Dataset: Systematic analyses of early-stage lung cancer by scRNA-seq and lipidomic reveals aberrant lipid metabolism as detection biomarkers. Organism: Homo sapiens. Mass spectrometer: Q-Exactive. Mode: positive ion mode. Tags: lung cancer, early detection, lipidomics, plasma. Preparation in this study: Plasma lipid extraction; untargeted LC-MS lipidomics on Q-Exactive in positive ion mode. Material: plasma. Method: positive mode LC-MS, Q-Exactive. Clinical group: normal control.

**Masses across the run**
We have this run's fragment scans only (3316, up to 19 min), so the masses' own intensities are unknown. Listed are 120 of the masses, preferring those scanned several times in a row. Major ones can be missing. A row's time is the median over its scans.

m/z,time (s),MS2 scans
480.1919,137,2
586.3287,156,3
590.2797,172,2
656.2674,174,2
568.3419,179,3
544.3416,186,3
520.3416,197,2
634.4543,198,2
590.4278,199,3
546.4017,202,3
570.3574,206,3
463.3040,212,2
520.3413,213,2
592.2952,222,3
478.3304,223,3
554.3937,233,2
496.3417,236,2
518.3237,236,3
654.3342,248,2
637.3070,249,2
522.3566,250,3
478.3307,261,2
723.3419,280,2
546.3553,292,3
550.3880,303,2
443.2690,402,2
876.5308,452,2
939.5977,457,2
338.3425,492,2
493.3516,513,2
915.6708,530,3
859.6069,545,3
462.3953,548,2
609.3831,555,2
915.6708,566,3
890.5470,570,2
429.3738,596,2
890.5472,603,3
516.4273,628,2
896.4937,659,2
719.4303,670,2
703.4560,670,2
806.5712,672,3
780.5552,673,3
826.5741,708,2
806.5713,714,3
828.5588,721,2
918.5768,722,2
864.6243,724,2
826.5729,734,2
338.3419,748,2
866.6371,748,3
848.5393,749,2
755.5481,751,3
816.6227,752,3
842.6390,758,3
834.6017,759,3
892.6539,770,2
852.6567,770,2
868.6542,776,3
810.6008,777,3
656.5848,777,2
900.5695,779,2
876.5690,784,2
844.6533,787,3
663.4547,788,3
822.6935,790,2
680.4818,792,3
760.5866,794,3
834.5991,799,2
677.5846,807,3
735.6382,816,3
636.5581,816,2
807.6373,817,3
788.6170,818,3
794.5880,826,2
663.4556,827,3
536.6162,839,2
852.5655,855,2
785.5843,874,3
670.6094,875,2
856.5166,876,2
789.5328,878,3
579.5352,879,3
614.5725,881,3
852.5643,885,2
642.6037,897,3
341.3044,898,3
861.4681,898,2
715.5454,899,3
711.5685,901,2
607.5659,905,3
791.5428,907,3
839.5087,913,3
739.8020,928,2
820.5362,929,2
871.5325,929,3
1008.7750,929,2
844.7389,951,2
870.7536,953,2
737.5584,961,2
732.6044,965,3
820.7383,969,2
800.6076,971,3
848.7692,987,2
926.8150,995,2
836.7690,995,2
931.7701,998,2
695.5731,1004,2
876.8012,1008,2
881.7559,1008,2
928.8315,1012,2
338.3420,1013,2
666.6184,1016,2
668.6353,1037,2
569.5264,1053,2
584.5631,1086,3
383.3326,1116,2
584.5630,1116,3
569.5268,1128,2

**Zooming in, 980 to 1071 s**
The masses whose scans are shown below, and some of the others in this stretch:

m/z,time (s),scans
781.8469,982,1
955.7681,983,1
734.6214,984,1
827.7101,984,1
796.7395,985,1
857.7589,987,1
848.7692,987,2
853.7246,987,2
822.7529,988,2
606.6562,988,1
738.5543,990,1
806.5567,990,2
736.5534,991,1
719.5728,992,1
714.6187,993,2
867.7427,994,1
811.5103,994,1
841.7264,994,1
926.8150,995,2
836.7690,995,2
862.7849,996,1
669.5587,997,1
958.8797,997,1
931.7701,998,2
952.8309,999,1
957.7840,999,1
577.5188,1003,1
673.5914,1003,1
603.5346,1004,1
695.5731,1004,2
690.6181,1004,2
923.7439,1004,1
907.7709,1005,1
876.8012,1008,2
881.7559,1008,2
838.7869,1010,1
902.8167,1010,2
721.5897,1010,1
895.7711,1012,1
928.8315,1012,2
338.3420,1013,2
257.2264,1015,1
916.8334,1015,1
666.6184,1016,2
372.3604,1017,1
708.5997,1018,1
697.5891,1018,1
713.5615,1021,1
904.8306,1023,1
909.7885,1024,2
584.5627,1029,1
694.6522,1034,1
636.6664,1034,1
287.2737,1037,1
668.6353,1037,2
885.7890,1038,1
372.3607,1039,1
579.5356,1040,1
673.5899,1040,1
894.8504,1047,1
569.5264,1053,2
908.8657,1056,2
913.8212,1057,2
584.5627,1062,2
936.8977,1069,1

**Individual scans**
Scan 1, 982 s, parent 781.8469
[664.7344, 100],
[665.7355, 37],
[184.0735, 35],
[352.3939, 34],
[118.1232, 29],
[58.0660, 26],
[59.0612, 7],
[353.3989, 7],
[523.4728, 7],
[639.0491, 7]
Fragments with one fitting formula: 118.1232 C6H16NO+, 59.0612 C2H7N2+, 58.0660 C3H8N+. No confident formula. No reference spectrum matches.

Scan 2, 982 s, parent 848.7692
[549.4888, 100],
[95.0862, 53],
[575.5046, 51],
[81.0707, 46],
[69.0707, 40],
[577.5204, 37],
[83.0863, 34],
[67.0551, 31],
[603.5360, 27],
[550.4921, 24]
triacylglycerol; TG 50:2; C53H98O6; [M+NH4]+. Sum composition; the individual chains are not resolved.
Peaks:
  m/z 603.5360 C39H71O4+
  m/z 577.5204 C37H69O4+
  m/z 575.5046 C37H67O4+
  m/z 549.4888 C35H65O4+
  m/z 95.0862 C7H11+
  m/z 83.0863 C6H11+
  m/z 81.0707 C6H9+
  m/z 69.0707 C5H9+
  m/z 67.0551 C5H7+

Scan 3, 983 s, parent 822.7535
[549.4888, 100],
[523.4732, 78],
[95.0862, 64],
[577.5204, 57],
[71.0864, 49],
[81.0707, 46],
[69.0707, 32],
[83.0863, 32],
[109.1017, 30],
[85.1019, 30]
[M+NH4]+ of TG 48:1, C51H96O6 (rule-based lipid annotation).
Peaks:
  m/z 577.5204 C37H69O4+
  m/z 549.4888 C35H65O4+
  m/z 523.4732 C33H63O4+
  m/z 109.1017 C8H13+
  m/z 95.0862 C7H11+
  m/z 85.1019 C6H13+
  m/z 83.0863 C6H11+
  m/z 81.0707 C6H9+
  m/z 71.0864 C5H11+
  m/z 69.0707 C5H9+

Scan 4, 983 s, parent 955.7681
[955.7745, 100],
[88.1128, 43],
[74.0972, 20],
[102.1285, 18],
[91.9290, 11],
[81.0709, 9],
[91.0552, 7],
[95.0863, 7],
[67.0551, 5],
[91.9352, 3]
Tentative composition C61H104NaO6+.

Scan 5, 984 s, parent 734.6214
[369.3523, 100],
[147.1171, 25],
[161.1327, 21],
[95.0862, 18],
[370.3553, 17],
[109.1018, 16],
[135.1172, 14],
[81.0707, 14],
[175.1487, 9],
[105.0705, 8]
Fragments with one fitting formula: 161.1327 C12H17+, 147.1171 C11H15+, 135.1172 C10H15+, 109.1018 C8H13+, 105.0705 C8H9+, 95.0862 C7H11+, 81.0707 C6H9+. No confident formula. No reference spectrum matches.

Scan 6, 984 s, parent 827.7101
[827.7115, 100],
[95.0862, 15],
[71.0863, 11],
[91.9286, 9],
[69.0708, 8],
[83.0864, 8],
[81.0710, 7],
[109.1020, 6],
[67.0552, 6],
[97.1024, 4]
Elutes with scan 3, and the two masses fit one molecule, C51H96O6, as [M+NH4]+ there and [M+Na]+ here. So this ion is probably C51H96NaO6+.
Peaks:
  m/z 827.7115 C51H96NaO6+ (precursor)
  m/z 109.1020 C8H13+
  m/z 97.1024 C7H13+
  m/z 95.0862 C7H11+
  m/z 83.0864 C6H11+
  m/z 81.0710 C6H9+
  m/z 71.0863 C5H11+
  m/z 69.0708 C5H9+
  m/z 67.0552 C5H7+

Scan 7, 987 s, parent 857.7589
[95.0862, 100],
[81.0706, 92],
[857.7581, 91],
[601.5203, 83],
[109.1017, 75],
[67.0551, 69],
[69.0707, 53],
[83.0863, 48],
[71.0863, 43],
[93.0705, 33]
C55H101O6+; most likely C55H100O6 as [M+H]+. No structure assigned. Estimated probability 0.84.
Peaks:
  m/z 857.7581 C55H101O6+ (precursor)
  m/z 601.5203 C39H69O4+
  m/z 109.1017 C8H13+
  m/z 95.0862 C7H11+
  m/z 93.0705 C7H9+
  m/z 83.0863 C6H11+
  m/z 81.0706 C6H9+
  m/z 71.0863 C5H11+
  m/z 69.0707 C5H9+
  m/z 67.0551 C5H7+

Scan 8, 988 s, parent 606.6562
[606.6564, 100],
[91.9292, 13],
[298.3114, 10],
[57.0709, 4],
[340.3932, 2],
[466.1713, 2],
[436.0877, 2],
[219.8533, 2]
Tentative composition C41H84NO+. This scan alone may not settle the call.

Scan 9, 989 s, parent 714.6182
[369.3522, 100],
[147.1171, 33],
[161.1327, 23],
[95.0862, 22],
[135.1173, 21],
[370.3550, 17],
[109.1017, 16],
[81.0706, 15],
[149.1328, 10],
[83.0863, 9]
[M+NH4]+ of CE 22:6, C49H76O2 (rule-based lipid annotation).
Peaks:
  m/z 369.3522 C27H45+
  m/z 161.1327 C12H17+
  m/z 149.1328 C11H17+
  m/z 147.1171 C11H15+
  m/z 135.1173 C10H15+
  m/z 109.1017 C8H13+
  m/z 95.0862 C7H11+
  m/z 83.0863 C6H11+
  m/z 81.0706 C6H9+

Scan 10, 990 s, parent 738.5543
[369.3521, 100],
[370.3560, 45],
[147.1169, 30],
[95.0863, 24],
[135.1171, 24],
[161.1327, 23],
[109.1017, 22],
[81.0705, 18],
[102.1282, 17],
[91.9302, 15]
Fragments with one fitting formula: 135.1171 C10H15+, 109.1017 C8H13+, 102.1282 C6H16N+, 95.0863 C7H11+, 81.0705 C6H9+. No confident formula. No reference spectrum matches.

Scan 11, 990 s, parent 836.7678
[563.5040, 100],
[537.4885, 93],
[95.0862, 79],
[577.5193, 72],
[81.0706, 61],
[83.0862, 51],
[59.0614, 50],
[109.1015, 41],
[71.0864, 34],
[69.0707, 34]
Lipid: TG 49:1 (C52H98O6, [M+NH4]+).
Peaks:
  m/z 577.5193 C37H69O4+
  m/z 563.5040 C36H67O4+
  m/z 537.4885 C34H65O4+
  m/z 109.1015 C8H13+
  m/z 95.0862 C7H11+
  m/z 83.0862 C6H11+
  m/z 81.0706 C6H9+
  m/z 71.0864 C5H11+
  m/z 69.0707 C5H9+

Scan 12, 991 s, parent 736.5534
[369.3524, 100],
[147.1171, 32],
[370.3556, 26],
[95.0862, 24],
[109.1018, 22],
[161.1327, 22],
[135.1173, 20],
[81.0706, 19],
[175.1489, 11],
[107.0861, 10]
Fragments with one fitting formula: 161.1327 C12H17+, 147.1171 C11H15+, 135.1173 C10H15+, 109.1018 C8H13+, 107.0861 C8H11+, 95.0862 C7H11+, 81.0706 C6H9+. Formula candidates: C46H74NO6+, score 0.33. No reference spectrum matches.

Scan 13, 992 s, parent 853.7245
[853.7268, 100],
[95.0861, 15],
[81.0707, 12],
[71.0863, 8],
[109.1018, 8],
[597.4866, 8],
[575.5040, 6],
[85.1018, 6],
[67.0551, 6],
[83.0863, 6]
Comes out with scan 2, and together they fit one molecule, C53H98O6, as [M+NH4]+ there and [M+Na]+ here. The ion is then C53H98NaO6+.
Peaks:
  m/z 853.7268 C53H98NaO6+ (precursor)
  m/z 597.4866 C37H66NaO4+
  m/z 109.1018 C8H13+
  m/z 95.0861 C7H11+
  m/z 85.1018 C6H13+
  m/z 83.0863 C6H11+
  m/z 81.0707 C6H9+
  m/z 71.0863 C5H11+
  m/z 67.0551 C5H7+

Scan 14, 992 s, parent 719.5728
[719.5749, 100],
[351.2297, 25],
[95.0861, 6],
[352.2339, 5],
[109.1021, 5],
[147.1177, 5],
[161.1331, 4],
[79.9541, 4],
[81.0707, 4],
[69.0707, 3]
Appears at about the same time as scan 9, and together they fit one molecule, C49H76O2, as [M+NH4]+ there and [M+Na]+ here. Tentatively the lipid CE 22:6 (C49H76O2, [M+Na]+). Estimated probability 0.69.
Peaks:
  m/z 719.5749 C49H76NaO2+ (precursor)
  m/z 351.2297 C22H32NaO2+
  m/z 161.1331 C12H17+
  m/z 147.1177 C11H15+
  m/z 109.1021 C8H13+
  m/z 95.0861 C7H11+
  m/z 81.0707 C6H9+
  m/z 69.0707 C5H9+

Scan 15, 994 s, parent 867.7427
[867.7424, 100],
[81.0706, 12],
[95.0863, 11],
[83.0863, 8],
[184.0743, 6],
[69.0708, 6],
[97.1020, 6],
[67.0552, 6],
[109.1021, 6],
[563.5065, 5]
Fragments with one fitting formula: 109.1021 C8H13+, 97.1020 C7H13+, 95.0863 C7H11+, 83.0863 C6H11+, 81.0706 C6H9+, 69.0708 C5H9+, 67.0552 C5H7+. No confident formula. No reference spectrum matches.

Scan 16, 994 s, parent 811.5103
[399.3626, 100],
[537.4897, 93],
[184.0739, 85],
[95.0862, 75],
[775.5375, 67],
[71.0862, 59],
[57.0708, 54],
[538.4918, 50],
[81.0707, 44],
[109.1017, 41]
Losses from the precursor: HCl to 775.5375. Fragments with one fitting formula: 109.1017 C8H13+, 95.0862 C7H11+, 81.0707 C6H9+, 71.0862 C5H11+, 57.0708 C4H9+. No confident formula. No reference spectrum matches.

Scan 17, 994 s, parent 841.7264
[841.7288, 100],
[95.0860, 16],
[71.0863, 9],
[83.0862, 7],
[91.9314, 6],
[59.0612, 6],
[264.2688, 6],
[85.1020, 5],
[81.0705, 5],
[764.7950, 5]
Comes out with scan 11, and the two masses fit one molecule, C52H98O6, as [M+NH4]+ there and [M+Na]+ here. So this ion is probably C52H98NaO6+.
Peaks:
  m/z 841.7288 C52H98NaO6+ (precursor)
  m/z 95.0860 C7H11+
  m/z 85.1020 C6H13+
  m/z 83.0862 C6H11+
  m/z 81.0705 C6H9+
  m/z 71.0863 C5H11+

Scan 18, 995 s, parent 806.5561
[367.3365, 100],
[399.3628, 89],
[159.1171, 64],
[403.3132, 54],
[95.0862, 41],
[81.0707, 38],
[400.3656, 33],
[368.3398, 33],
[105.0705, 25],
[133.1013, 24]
Fragments with one fitting formula: 159.1171 C12H15+, 133.1013 C10H13+, 105.0705 C8H9+, 95.0862 C7H11+, 81.0707 C6H9+. No confident formula. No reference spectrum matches.

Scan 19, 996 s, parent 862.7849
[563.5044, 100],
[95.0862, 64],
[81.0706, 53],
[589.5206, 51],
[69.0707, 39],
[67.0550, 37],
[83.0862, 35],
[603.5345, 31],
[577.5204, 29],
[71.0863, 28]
Level 3: TG 51:2 | C54H100O6 | [M+NH4]+.
Peaks:
  m/z 603.5345 C39H71O4+
  m/z 589.5206 C38H69O4+
  m/z 577.5204 C37H69O4+
  m/z 563.5044 C36H67O4+
  m/z 95.0862 C7H11+
  m/z 83.0862 C6H11+
  m/z 81.0706 C6H9+
  m/z 71.0863 C5H11+
  m/z 69.0707 C5H9+
  m/z 67.0550 C5H7+

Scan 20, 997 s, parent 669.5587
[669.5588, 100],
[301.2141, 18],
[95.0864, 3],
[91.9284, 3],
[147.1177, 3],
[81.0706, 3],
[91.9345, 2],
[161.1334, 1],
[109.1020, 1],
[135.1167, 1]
Tentatively the lipid CE 18:3 (C45H74O2, [M+Na]+). Estimated probability 0.53.
Peaks:
  m/z 669.5588 C45H74NaO2+ (precursor)
  m/z 301.2141 C18H30NaO2+
  m/z 161.1334 C12H17+
  m/z 147.1177 C11H15+
  m/z 135.1167 C10H15+
  m/z 109.1020 C8H13+
  m/z 95.0864 C7H11+
  m/z 81.0706 C6H9+

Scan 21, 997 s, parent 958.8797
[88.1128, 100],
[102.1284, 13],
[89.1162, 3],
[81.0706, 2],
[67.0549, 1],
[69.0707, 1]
Tentative composition C61H116NO6+. This scan alone may not settle the call. Estimated probability 0.81.

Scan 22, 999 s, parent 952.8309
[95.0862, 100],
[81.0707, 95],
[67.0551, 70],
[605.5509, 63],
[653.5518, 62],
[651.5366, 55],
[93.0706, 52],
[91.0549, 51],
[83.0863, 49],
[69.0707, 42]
Lipid: TG 58:6 (C61H106O6, [M+NH4]+). Sum composition; the individual chains are not resolved.
Peaks:
  m/z 653.5518 C43H73O4+
  m/z 651.5366 C43H71O4+
  m/z 605.5509 C39H73O4+
  m/z 95.0862 C7H11+
  m/z 93.0706 C7H9+
  m/z 91.0549 C7H7+
  m/z 83.0863 C6H11+
  m/z 81.0707 C6H9+
  m/z 69.0707 C5H9+
  m/z 67.0551 C5H7+

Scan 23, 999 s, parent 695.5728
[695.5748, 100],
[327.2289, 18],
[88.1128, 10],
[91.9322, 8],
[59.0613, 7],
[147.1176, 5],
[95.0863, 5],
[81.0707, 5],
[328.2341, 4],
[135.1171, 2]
Tentative composition C47H76NaO2+.

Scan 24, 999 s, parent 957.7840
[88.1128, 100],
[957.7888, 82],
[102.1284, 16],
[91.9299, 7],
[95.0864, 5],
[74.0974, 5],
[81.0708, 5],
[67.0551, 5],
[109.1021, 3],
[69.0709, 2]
Comes out with scan 22, and the two masses fit one molecule, C61H106O6, as [M+NH4]+ there and [M+Na]+ here. The ion is then C61H106NaO6+.

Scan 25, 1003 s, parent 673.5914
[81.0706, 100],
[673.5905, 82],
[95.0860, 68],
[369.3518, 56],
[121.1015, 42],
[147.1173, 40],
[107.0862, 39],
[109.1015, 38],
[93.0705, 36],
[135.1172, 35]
Likely the lipid CE 20:4 (C47H76O2, [M+H]+). Estimated probability 0.84.
Peaks:
  m/z 673.5905 C47H77O2+ (precursor)
  m/z 369.3518 C27H45+
  m/z 147.1173 C11H15+
  m/z 135.1172 C10H15+
  m/z 121.1015 C9H13+
  m/z 109.1015 C8H13+
  m/z 107.0862 C8H11+
  m/z 95.0860 C7H11+
  m/z 93.0705 C7H9+
  m/z 81.0706 C6H9+

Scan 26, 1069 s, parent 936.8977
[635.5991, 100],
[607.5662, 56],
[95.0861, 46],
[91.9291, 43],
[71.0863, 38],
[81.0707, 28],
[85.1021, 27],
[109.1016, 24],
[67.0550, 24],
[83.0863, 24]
triacylglycerol; TG 56:0; C59H114O6; [M+NH4]+. Sum composition; the individual chains are not resolved.
Peaks:
  m/z 635.5991 C41H79O4+
  m/z 607.5662 C39H75O4+
  m/z 109.1016 C8H13+
  m/z 95.0861 C7H11+
  m/z 85.1021 C6H13+
  m/z 83.0863 C6H11+
  m/z 81.0707 C6H9+
  m/z 71.0863 C5H11+
  m/z 67.0550 C5H7+

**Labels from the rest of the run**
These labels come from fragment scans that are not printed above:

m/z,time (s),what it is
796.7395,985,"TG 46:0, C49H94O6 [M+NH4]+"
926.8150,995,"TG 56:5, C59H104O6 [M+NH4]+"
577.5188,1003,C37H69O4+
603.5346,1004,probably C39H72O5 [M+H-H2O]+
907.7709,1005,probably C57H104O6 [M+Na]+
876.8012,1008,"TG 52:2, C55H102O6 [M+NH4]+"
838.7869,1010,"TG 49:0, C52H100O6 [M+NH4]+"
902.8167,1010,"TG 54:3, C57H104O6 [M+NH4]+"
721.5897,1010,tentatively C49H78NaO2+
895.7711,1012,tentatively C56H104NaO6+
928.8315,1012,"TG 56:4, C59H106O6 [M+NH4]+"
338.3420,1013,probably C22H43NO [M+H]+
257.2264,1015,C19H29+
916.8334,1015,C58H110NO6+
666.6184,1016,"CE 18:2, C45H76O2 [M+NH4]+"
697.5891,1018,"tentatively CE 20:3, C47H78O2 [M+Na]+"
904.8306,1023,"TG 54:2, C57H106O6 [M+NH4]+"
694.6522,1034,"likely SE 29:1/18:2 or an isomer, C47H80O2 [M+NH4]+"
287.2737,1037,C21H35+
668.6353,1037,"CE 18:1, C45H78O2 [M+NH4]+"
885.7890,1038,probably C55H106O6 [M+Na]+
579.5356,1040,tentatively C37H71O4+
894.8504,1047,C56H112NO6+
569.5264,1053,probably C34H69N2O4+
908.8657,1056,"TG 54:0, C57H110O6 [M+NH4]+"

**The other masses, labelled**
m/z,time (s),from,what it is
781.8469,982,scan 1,unlabelled
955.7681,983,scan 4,tentatively C61H104NaO6+
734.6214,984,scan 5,unlabelled
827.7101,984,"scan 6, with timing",probably [M+Na]+ of the molecule that gives 822.7529 (TG 48:1)
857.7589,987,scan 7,probably C55H100O6 [M+H]+
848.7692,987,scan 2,"TG 50:2, C53H98O6 [M+NH4]+"
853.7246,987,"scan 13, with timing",probably [M+Na]+ of the molecule that gives 848.7692 (TG 50:2)
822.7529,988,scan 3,"TG 48:1, C51H96O6 [M+NH4]+"
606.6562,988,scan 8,tentatively C41H84NO+
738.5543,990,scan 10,unlabelled
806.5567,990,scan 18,unlabelled
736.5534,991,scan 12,unlabelled
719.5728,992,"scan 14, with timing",probably [M+Na]+ of the molecule that gives 714.6187 (CE 22:6)
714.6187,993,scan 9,"CE 22:6, C49H76O2 [M+NH4]+"
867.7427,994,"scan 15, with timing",probably [M+Na]+ of the molecule that gives 862.7849 (TG 51:2)
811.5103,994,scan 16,unlabelled
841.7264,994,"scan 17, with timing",probably [M+Na]+ of the molecule that gives 836.7690 (TG 49:1)
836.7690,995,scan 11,"TG 49:1, C52H98O6 [M+NH4]+"
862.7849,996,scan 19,"TG 51:2, C54H100O6 [M+NH4]+"
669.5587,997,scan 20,"tentatively CE 18:3, C45H74O2 [M+Na]+"
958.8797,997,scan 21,tentatively C61H116NO6+
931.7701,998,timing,probably [M+Na]+ of the molecule that gives 926.8150 (TG 56:5)
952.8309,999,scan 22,"TG 58:6, C61H106O6 [M+NH4]+"
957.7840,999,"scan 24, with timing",probably [M+Na]+ of the molecule that gives 952.8309 (TG 58:6)
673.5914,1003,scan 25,"likely CE 20:4, C47H76O2 [M+H]+"
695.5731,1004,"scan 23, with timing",probably [M+Na]+ of the molecule that gives 673.5914 (likely CE 20:4)
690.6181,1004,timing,probably [M+NH4]+ of the molecule that gives 673.5914 (likely CE 20:4)
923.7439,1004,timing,probably [M+K]+ of the molecule that gives 907.7709 (C57H104O6)
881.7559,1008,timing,probably [M+Na]+ of the molecule that gives 876.8012 (TG 52:2)
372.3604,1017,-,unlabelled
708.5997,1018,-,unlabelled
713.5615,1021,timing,probably [M+K]+ of the molecule that gives 697.5891 (tentatively CE 20:3)
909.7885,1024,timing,probably [M+Na]+ of the molecule that gives 904.8306 (TG 54:2)
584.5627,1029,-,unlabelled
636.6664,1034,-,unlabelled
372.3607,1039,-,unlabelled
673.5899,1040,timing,probably [M+Na]+ of the molecule that gives 668.6353 (CE 18:1)
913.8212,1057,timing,probably [M+Na]+ of the molecule that gives 908.8657 (TG 54:0)
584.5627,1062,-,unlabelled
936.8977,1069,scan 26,"TG 56:0, C59H114O6 [M+NH4]+"

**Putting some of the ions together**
- At 987 s, 2 masses probably come from one molecule, TG 50:2 (C53H98O6): 848.7692 [M+NH4]+ and 853.7246 [M+Na]+.
- At 988 s, 2 masses probably come from one molecule, TG 48:1 (C51H96O6): 822.7529 [M+NH4]+ and 827.7101 [M+Na]+.
- At 993 s, 2 masses probably come from one molecule, CE 22:6 (C49H76O2): 714.6187 [M+NH4]+ and 719.5728 [M+Na]+.
- At 995 s, 2 masses probably come from one molecule, TG 56:5 (C59H104O6): 926.8150 [M+NH4]+ and 931.7701 [M+Na]+.
- At 995 s, 2 masses probably come from one molecule, TG 49:1 (C52H98O6): 836.7690 [M+NH4]+ and 841.7264 [M+Na]+.
- At 996 s, 2 masses probably come from one molecule, TG 51:2 (C54H100O6): 862.7849 [M+NH4]+ and 867.7427 [M+Na]+.
- At 999 s, 2 masses probably come from one molecule, TG 58:6 (C61H106O6): 952.8309 [M+NH4]+ and 957.7840 [M+Na]+.
- At 1003 s, 3 masses probably come from one molecule, likely CE 20:4 (C47H76O2): 673.5914 [M+H]+, 695.5731 [M+Na]+ and 690.6181 [M+NH4]+.
- At 1005 s, 2 masses probably come from one molecule, C57H104O6: 907.7709 [M+Na]+ and 923.7439 [M+K]+.
- At 1008 s, 2 masses probably come from one molecule, TG 52:2 (C55H102O6): 876.8012 [M+NH4]+ and 881.7559 [M+Na]+.
- At 1018 s, 2 masses probably come from one molecule, tentatively CE 20:3 (C47H78O2): 697.5891 [M+Na]+ and 713.5615 [M+K]+.
- At 1023 s, 2 masses probably come from one molecule, TG 54:2 (C57H106O6): 904.8306 [M+NH4]+ and 909.7885 [M+Na]+.
- At 1037 s, 2 masses probably come from one molecule, CE 18:1 (C45H78O2): 668.6353 [M+NH4]+ and 673.5899 [M+Na]+.
- At 1056 s, 2 masses probably come from one molecule, TG 54:0 (C57H110O6): 908.8657 [M+NH4]+ and 913.8212 [M+Na]+.